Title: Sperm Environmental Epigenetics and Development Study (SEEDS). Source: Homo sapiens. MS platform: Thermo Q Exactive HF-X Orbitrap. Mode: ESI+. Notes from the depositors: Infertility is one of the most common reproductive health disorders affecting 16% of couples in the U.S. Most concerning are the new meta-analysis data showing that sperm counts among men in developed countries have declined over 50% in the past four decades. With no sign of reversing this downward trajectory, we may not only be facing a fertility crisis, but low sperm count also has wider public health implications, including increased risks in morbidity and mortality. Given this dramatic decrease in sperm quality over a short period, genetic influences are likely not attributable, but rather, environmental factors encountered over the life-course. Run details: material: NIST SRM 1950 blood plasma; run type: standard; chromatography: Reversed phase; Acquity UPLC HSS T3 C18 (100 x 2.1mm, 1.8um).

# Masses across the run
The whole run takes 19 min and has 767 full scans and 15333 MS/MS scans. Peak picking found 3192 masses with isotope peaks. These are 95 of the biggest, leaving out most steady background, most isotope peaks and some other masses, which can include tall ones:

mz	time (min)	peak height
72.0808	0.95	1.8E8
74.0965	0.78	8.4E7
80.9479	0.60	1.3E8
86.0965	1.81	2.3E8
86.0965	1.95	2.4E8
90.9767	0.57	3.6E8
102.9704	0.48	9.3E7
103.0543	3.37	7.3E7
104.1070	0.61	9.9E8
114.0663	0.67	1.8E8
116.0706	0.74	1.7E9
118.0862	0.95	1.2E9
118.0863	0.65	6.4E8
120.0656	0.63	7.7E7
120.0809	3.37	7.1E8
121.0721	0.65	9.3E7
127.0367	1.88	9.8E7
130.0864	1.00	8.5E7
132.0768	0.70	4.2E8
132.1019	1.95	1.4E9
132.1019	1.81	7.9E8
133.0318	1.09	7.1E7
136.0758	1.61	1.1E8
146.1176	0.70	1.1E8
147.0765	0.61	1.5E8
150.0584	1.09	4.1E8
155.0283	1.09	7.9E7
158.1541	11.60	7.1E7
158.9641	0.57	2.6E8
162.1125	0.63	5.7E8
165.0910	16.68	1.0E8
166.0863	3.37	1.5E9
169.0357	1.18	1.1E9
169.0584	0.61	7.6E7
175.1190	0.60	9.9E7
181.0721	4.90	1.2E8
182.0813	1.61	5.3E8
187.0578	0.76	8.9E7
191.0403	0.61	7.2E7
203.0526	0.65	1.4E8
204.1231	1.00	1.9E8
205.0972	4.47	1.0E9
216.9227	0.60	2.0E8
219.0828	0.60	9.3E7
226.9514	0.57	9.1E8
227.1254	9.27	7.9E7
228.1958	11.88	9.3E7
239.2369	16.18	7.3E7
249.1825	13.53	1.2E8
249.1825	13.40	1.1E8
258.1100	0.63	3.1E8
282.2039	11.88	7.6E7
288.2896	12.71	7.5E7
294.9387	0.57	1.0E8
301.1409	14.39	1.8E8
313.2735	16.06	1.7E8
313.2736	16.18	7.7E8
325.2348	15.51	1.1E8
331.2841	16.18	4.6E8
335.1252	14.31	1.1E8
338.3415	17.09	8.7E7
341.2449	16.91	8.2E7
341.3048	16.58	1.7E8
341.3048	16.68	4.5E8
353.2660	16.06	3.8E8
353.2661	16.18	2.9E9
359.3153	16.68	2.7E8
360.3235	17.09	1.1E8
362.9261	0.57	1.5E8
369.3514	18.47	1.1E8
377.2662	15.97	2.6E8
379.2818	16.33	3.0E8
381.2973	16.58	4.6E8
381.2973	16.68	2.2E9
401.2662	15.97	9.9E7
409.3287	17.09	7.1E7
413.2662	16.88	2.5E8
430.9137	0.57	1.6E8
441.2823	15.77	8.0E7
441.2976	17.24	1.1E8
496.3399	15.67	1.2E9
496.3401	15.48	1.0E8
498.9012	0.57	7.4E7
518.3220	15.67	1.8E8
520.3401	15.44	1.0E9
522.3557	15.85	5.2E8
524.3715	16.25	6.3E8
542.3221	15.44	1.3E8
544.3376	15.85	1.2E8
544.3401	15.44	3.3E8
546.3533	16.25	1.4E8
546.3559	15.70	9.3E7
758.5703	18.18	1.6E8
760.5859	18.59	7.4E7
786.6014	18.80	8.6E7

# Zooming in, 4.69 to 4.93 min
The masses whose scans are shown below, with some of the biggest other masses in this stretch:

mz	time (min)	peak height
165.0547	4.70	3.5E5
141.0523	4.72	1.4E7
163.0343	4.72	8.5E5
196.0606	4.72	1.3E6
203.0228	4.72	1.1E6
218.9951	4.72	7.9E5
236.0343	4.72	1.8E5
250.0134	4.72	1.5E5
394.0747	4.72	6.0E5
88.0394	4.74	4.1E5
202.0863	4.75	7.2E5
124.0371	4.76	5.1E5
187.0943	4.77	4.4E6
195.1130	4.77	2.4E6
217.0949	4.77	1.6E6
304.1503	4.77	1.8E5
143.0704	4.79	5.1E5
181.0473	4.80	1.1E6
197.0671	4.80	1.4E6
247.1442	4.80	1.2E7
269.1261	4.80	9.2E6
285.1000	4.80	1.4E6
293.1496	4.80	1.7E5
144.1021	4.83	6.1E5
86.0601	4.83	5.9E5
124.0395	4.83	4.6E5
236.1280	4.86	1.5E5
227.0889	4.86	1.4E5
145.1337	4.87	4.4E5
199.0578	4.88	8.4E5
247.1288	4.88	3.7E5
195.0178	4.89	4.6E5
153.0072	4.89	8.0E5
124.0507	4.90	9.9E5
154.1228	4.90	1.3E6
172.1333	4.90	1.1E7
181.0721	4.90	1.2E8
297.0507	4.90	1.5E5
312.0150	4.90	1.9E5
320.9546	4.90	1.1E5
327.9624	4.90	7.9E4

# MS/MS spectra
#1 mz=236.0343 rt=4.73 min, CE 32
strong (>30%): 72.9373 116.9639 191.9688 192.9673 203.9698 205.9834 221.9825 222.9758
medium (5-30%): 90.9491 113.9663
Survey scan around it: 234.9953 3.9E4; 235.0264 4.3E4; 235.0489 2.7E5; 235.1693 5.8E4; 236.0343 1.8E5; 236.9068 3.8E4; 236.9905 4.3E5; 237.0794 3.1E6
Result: Reads as inorganic or metal-containing ion.

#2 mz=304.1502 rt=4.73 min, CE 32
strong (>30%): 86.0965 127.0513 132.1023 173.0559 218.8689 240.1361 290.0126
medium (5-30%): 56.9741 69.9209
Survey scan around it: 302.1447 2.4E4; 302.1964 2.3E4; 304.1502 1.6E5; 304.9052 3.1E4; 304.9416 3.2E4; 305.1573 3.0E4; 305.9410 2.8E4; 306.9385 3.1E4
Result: Ion C12H22N3O6+, likely [M+H]+ of C12H21N3O6; structure open.
Candidates for C12H21N3O6 [M+H]+, with the chance of each:
  Gly-Asp-Leu, CC(C)CC(NC(=O)C(CC(=O)O)NC(=O)CN)C(=O)O: 0.07
  Asp-Gly-Leu, CC(C)CC(NC(=O)CNC(=O)C(N)CC(=O)O)C(=O)O: 0.07
  Gly-Asp-Ile, CCC(C)C(NC(=O)C(CC(=O)O)NC(=O)CN)C(=O)O: 0.03
  Asp-Gly-Ile, CCC(C)C(NC(=O)CNC(=O)C(N)CC(=O)O)C(=O)O: 0.03
  something else: 0.80
Peak assignments:
  86.0965: C5H12N+
  127.0513: C5H7N2O2+
  132.1023: C6H14NO2+
  173.0559: C6H9N2O4+

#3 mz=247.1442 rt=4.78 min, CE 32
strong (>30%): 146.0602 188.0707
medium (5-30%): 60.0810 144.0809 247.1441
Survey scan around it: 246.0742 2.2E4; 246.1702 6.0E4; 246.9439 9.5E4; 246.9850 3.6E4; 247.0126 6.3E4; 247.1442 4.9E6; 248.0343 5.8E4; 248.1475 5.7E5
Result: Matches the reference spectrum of Hypaphorine. Formula C14H18N2O2, ion [M+H]+, structure c1(CC(C(=O)[O-])[N+](C)(C)C)c[nH]c2ccccc12. Isomers are not excluded. Compound class: Organic acids and derivatives > Carboxylic acids and derivatives.
Peak assignments:
  60.0810: C3H10N+ protonated trimethylamine
  144.0809: C10H10N+
  146.0602: C9H8NO+
  188.0707: C11H10NO2+
  247.1441: precursor

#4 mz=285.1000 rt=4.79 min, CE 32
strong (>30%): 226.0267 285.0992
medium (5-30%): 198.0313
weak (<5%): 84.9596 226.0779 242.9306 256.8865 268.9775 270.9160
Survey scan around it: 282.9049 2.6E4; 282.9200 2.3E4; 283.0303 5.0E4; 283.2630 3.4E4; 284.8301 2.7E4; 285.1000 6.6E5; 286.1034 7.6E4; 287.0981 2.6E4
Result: Comes out with scan 3, and together they fit one molecule, C14H18N2O2, as [M+H]+ there and [M+K]+ here. The ion is then C14H18KN2O2+.
Peak assignments:
  198.0313: C10H9KNO+
  226.0267: C11H9KNO2+
  285.0992: precursor

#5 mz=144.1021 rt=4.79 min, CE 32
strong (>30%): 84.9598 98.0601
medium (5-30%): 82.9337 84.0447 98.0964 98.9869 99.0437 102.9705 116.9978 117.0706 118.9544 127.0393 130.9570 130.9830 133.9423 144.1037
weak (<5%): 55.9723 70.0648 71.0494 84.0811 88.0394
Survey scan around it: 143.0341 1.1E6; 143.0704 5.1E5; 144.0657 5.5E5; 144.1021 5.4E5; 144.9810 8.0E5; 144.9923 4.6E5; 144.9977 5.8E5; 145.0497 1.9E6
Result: Composition C7H14NO2+; not identified further. The spectrum may be mixed.

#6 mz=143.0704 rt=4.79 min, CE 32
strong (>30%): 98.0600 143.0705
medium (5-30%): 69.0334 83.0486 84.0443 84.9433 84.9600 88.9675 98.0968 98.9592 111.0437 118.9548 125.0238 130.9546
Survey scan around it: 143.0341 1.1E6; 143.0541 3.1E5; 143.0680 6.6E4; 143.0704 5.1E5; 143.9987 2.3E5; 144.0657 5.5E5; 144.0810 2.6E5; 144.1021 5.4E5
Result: Best ion formula, uncertain: C7H11O3+. This spectrum alone may not be enough to confirm it. The spectrum may be mixed.

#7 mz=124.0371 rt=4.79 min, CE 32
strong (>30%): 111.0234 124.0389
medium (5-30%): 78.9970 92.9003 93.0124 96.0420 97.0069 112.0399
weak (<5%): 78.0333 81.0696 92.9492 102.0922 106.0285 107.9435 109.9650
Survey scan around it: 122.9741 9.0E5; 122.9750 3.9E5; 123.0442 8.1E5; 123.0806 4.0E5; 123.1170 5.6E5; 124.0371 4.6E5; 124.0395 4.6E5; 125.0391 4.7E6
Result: Mass differences fit CO to 96.0420. Low-mass fragments fit 106.0285 C6H4NO+. Formula: undetermined. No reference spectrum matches. The spectrum may be mixed.

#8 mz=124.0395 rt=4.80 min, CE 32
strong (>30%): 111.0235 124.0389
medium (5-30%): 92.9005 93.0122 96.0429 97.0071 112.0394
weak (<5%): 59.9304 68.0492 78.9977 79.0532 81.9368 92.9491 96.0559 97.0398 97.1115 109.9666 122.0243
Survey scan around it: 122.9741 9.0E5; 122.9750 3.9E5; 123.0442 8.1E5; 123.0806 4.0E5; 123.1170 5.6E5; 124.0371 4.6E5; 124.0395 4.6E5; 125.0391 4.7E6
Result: Composition C6H6NO2+; not identified further. This scan alone may not settle the call. The spectrum may be mixed.

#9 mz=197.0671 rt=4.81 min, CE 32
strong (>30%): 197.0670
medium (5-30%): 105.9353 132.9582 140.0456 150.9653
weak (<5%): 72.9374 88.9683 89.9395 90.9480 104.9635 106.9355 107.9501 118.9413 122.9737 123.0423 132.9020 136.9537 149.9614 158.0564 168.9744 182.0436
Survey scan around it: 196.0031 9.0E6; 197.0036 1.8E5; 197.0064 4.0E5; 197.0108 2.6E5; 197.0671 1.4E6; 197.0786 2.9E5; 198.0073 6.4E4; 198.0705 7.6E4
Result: Ion C7H9N4O3+, likely [M+H]+ of C7H8N4O3; structure open. Class: Imidazopyrimidines.
Candidates for C7H8N4O3 [M+H]+, with the chance of each:
  1,7-dimethyluric acid, Cn1c(=O)[nH]c2[nH]c(=O)n(C)c2c1=O: 0.44
  Cn1c(=O)c2c(ncn2C)n(O)c1=O (in silico): 0.08
  something else: 0.48
Peak assignments:
  140.0456: C5H6N3O2+
  158.0564: C5H8N3O3+
  197.0670: precursor

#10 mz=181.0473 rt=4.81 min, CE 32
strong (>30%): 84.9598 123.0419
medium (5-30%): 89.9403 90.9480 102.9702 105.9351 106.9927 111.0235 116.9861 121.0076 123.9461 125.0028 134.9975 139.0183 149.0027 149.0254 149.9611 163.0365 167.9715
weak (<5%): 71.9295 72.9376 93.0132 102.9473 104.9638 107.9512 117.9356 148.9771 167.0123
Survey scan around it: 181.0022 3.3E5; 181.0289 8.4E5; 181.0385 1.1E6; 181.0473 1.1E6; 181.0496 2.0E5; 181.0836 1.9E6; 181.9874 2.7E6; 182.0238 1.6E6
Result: Best ion formula, uncertain: C7H10NaO4+. This ion alone may not settle the call. Some main peaks are unassigned, so the spectrum may be mixed. The spectrum may be mixed.

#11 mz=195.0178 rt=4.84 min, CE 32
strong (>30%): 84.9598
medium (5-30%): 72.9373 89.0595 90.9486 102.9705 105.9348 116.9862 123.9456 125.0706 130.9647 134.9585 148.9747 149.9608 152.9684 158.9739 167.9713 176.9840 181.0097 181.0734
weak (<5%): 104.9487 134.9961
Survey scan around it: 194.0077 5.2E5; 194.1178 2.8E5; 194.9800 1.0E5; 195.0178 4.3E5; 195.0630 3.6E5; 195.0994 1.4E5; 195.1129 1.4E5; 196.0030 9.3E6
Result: Reads as inorganic or metal-containing ion. The spectrum may be mixed.

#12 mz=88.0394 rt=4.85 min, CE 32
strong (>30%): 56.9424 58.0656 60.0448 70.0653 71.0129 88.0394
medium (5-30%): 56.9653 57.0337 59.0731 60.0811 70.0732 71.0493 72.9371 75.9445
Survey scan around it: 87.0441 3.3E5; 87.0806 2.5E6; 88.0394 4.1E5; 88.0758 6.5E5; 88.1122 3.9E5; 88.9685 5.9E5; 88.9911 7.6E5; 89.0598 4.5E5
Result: Ion C3H6NO2+, likely [M+H]+ of C3H5NO2; structure open. The spectrum may be mixed.

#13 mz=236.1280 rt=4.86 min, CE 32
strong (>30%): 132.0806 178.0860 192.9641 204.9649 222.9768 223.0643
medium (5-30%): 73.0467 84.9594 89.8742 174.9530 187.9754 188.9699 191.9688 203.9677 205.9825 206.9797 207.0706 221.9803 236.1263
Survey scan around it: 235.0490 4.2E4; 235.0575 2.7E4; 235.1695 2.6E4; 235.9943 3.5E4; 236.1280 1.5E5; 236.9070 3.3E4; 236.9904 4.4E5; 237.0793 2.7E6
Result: Tentatively CC(=O)CC(C)NC(C(=O)O)c1ccccc1 (C13H17NO3, [M+H]+). Some main peaks are unassigned, so the spectrum may be mixed.

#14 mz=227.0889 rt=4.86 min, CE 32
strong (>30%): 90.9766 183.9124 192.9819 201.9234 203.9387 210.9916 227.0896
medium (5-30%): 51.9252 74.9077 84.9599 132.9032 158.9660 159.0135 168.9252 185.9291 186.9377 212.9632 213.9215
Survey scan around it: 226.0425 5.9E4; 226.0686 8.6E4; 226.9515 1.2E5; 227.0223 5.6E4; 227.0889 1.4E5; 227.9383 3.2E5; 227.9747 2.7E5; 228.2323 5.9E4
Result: Reads as inorganic or metal-containing ion. The spectrum may be mixed.

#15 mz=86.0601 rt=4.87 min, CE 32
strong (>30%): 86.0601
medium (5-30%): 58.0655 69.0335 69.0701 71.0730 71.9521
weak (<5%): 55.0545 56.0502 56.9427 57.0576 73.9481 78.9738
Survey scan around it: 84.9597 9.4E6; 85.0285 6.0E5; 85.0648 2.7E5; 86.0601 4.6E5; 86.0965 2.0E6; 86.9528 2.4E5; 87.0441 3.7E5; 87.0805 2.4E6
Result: Ion C4H8NO+, likely [M+H]+ of C4H7NO; structure open. The spectrum may be mixed.

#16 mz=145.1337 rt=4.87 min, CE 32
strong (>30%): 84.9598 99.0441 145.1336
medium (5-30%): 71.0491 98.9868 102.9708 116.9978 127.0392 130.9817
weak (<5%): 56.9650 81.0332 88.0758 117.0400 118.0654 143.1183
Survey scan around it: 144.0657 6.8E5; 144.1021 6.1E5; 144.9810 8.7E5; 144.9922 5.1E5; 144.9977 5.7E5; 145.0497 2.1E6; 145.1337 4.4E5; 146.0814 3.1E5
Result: Best ion formula, uncertain: C7H17N2O+. Some main peaks are unassigned, so the spectrum may be mixed. The spectrum may be mixed.

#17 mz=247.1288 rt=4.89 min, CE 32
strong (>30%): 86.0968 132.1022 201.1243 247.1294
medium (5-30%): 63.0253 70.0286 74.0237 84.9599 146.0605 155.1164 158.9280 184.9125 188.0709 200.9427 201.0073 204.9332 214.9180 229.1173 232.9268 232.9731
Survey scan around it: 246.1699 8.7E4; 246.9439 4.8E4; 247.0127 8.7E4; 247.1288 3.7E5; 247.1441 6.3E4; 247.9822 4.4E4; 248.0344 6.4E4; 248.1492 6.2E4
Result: Ion C10H19N2O5+, likely [M+H]+ of C10H18N2O5; structure open. This scan alone may not settle the call.
Candidates for C10H18N2O5 [M+H]+, with the chance of each:
  Asp-Ile, CCC(C)C(NC(=O)C(N)CC(=O)O)C(=O)O: 0.10
  beta-Aspartylleucine, CC(C)CC(NC(=O)CC(N)C(=O)O)C(=O)O: 0.09
  something else: 0.81
Peak assignments:
  70.0286: C3H4NO+
  74.0237: C2H4NO2+
  86.0968: C5H12N+
  132.1022: C6H14NO2+
  146.0605: C9H8NO+
  201.1243: C9H17N2O3+
  247.1294: precursor

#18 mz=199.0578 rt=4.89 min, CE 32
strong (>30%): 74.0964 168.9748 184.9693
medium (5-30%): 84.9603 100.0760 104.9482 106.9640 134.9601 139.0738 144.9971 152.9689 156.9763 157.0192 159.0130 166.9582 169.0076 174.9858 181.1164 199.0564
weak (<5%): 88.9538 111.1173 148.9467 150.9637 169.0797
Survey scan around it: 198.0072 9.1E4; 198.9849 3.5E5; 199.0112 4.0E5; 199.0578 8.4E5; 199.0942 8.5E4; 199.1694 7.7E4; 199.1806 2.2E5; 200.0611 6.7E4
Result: Formula: undetermined. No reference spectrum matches. The spectrum may be mixed.

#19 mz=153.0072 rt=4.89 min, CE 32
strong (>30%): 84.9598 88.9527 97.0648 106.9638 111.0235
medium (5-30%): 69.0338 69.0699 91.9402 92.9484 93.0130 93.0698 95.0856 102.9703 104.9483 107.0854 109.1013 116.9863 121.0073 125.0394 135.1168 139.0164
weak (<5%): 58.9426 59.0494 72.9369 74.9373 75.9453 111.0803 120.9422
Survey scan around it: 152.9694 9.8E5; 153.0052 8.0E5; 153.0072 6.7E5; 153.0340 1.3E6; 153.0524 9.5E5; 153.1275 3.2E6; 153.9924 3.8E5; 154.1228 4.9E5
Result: Formula: undetermined. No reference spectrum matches. The spectrum may be mixed.

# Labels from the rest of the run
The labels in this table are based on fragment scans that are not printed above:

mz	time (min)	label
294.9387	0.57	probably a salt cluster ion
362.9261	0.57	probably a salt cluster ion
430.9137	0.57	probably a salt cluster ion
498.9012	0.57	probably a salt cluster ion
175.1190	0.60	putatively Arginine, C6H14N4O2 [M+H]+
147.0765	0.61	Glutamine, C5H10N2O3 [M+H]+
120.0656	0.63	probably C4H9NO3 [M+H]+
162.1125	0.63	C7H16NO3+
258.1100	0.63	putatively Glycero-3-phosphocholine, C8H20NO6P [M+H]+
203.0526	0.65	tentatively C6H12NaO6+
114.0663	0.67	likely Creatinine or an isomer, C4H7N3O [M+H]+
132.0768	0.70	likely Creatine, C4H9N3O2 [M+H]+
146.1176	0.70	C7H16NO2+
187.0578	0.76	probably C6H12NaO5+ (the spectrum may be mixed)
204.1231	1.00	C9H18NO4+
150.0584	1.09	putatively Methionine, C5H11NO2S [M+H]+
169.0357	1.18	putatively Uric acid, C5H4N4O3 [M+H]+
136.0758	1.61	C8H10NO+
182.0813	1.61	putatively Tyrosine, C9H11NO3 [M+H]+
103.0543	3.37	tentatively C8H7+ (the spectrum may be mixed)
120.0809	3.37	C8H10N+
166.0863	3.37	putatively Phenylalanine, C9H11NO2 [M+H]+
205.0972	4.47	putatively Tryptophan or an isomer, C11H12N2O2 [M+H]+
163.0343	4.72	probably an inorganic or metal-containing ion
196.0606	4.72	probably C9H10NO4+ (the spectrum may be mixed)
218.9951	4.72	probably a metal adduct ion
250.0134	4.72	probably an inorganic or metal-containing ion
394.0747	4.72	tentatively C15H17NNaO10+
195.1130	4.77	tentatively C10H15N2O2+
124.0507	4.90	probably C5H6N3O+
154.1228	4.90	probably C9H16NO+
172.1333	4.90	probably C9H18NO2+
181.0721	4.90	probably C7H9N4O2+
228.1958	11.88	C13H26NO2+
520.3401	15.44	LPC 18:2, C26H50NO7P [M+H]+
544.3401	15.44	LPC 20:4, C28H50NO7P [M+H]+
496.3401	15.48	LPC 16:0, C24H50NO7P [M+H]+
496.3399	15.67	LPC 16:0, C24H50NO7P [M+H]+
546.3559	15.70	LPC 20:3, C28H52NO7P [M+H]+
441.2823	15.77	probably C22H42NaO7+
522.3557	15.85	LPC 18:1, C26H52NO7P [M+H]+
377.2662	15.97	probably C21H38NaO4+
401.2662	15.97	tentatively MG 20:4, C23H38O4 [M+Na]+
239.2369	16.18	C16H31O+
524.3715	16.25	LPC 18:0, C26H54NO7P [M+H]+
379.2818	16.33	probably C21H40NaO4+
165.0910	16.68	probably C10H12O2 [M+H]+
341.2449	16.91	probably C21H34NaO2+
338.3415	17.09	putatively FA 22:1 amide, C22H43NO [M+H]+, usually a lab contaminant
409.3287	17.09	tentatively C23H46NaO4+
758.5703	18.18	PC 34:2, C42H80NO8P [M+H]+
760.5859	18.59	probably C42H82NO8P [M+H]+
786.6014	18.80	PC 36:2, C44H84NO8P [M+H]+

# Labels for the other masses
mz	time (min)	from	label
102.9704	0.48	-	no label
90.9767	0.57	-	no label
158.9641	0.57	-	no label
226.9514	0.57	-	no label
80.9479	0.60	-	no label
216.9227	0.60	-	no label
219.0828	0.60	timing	probably [M+2Na-H]+ of the molecule that gives 175.1190 (putatively Arginine)
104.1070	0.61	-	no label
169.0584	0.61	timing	probably [M+Na]+ of the molecule that gives 147.0765 (Glutamine)
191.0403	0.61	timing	probably [M+2Na-H]+ of the molecule that gives 147.0765 (Glutamine)
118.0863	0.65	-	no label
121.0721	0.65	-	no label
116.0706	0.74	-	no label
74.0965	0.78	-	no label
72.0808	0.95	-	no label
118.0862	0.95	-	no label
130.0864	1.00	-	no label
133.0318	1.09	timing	probably [M+H-NH3]+ of the molecule that gives 150.0584 (putatively Methionine)
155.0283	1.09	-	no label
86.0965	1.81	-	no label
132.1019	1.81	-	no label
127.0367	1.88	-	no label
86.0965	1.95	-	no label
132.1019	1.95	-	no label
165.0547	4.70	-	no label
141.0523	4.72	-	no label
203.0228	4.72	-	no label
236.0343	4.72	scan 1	probably an inorganic or metal-containing ion
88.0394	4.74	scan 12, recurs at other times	probably C3H5NO2 [M+H]+ (the spectrum may be mixed) (perhaps background, or a peak's tail)
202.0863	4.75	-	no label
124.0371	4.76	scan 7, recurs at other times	no label (perhaps background, or a peak's tail)
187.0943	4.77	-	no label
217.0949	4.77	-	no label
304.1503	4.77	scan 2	probably C12H21N3O6 [M+H]+
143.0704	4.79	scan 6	tentatively C7H11O3+ (the spectrum may be mixed)
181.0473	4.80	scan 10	tentatively C7H10NaO4+ (the spectrum may be mixed)
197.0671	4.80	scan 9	probably C7H8N4O3 [M+H]+
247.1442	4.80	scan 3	putatively Hypaphorine, C14H18N2O2 [M+H]+
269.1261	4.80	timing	probably [M+Na]+ of the molecule that gives 247.1442 (putatively Hypaphorine)
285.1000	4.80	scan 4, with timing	probably [M+K]+ of the molecule that gives 247.1442 (putatively Hypaphorine)
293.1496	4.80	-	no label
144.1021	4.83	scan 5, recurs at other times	probably C7H14NO2+ (the spectrum may be mixed) (perhaps background, or a peak's tail)
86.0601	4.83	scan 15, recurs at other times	probably C4H7NO [M+H]+ (the spectrum may be mixed) (perhaps background, or a peak's tail)
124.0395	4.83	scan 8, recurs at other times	probably C6H6NO2+ (the spectrum may be mixed) (perhaps background, or a peak's tail)
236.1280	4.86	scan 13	tentatively CC(=O)CC(C)NC(C(=O)O)c1ccccc1, C13H17NO3 [M+H]+ (the spectrum may be mixed)
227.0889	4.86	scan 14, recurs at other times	probably an inorganic or metal-containing ion (perhaps background, or a peak's tail)
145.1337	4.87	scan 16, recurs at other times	tentatively C7H17N2O+ (the spectrum may be mixed) (perhaps background, or a peak's tail)
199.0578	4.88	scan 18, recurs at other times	no label (perhaps background, or a peak's tail)
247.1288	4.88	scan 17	probably C10H18N2O5 [M+H]+
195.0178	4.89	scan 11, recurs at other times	probably an inorganic or metal-containing ion (perhaps background, or a peak's tail)
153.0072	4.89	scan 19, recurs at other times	no label (perhaps background, or a peak's tail)
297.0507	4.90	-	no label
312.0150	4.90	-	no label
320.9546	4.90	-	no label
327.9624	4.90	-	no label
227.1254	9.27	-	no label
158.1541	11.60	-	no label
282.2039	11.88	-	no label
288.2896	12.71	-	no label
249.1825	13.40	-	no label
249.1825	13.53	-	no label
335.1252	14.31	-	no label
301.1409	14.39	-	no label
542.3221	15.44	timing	probably [M+Na]+ of the molecule that gives 520.3401 (LPC 18:2)
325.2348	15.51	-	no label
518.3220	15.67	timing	probably [M+Na]+ of the molecule that gives 496.3399 (LPC 16:0)
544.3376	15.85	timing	probably [M+Na]+ of the molecule that gives 522.3557 (LPC 18:1)
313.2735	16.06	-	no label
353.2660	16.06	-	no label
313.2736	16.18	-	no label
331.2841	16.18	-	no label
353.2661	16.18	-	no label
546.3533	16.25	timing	probably [M+Na]+ of the molecule that gives 524.3715 (LPC 18:0)
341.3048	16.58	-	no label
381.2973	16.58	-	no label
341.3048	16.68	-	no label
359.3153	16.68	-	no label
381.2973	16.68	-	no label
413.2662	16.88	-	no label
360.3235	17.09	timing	probably [M+Na]+ of the molecule that gives 338.3415 (putatively FA 22:1 amide), usually a lab contaminant
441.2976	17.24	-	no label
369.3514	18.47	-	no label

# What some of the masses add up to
- At 0.60 min, 2 masses probably come from one molecule, putatively Arginine (C6H14N4O2): 175.1190 [M+H]+ and 219.0828 [M+2Na-H]+.
- At 0.61 min, 3 masses probably come from one molecule, Glutamine (C5H10N2O3): 147.0765 [M+H]+, 169.0584 [M+Na]+ and 191.0403 [M+2Na-H]+.
- At 1.09 min, 2 masses probably come from one molecule, putatively Methionine (C5H11NO2S): 150.0584 [M+H]+ and 133.0318 [M+H-NH3]+.
- At 4.80 min, 3 masses probably come from one molecule, putatively Hypaphorine (C14H18N2O2): 247.1442 [M+H]+, 269.1261 [M+Na]+ and 285.1000 [M+K]+.
- At 15.44 min, 2 masses probably come from one molecule, LPC 18:2 (C26H50NO7P): 520.3401 [M+H]+ and 542.3221 [M+Na]+.
- At 15.67 min, 2 masses probably come from one molecule, LPC 16:0 (C24H50NO7P): 496.3399 [M+H]+ and 518.3220 [M+Na]+.
- At 15.85 min, 2 masses probably come from one molecule, LPC 18:1 (C26H52NO7P): 522.3557 [M+H]+ and 544.3376 [M+Na]+.
- At 16.25 min, 2 masses probably come from one molecule, LPC 18:0 (C26H54NO7P): 524.3715 [M+H]+ and 546.3533 [M+Na]+.
- At 17.09 min, 2 masses probably come from one molecule, putatively FA 22:1 amide (C22H43NO), usually a lab contaminant: 338.3415 [M+H]+ and 360.3235 [M+Na]+.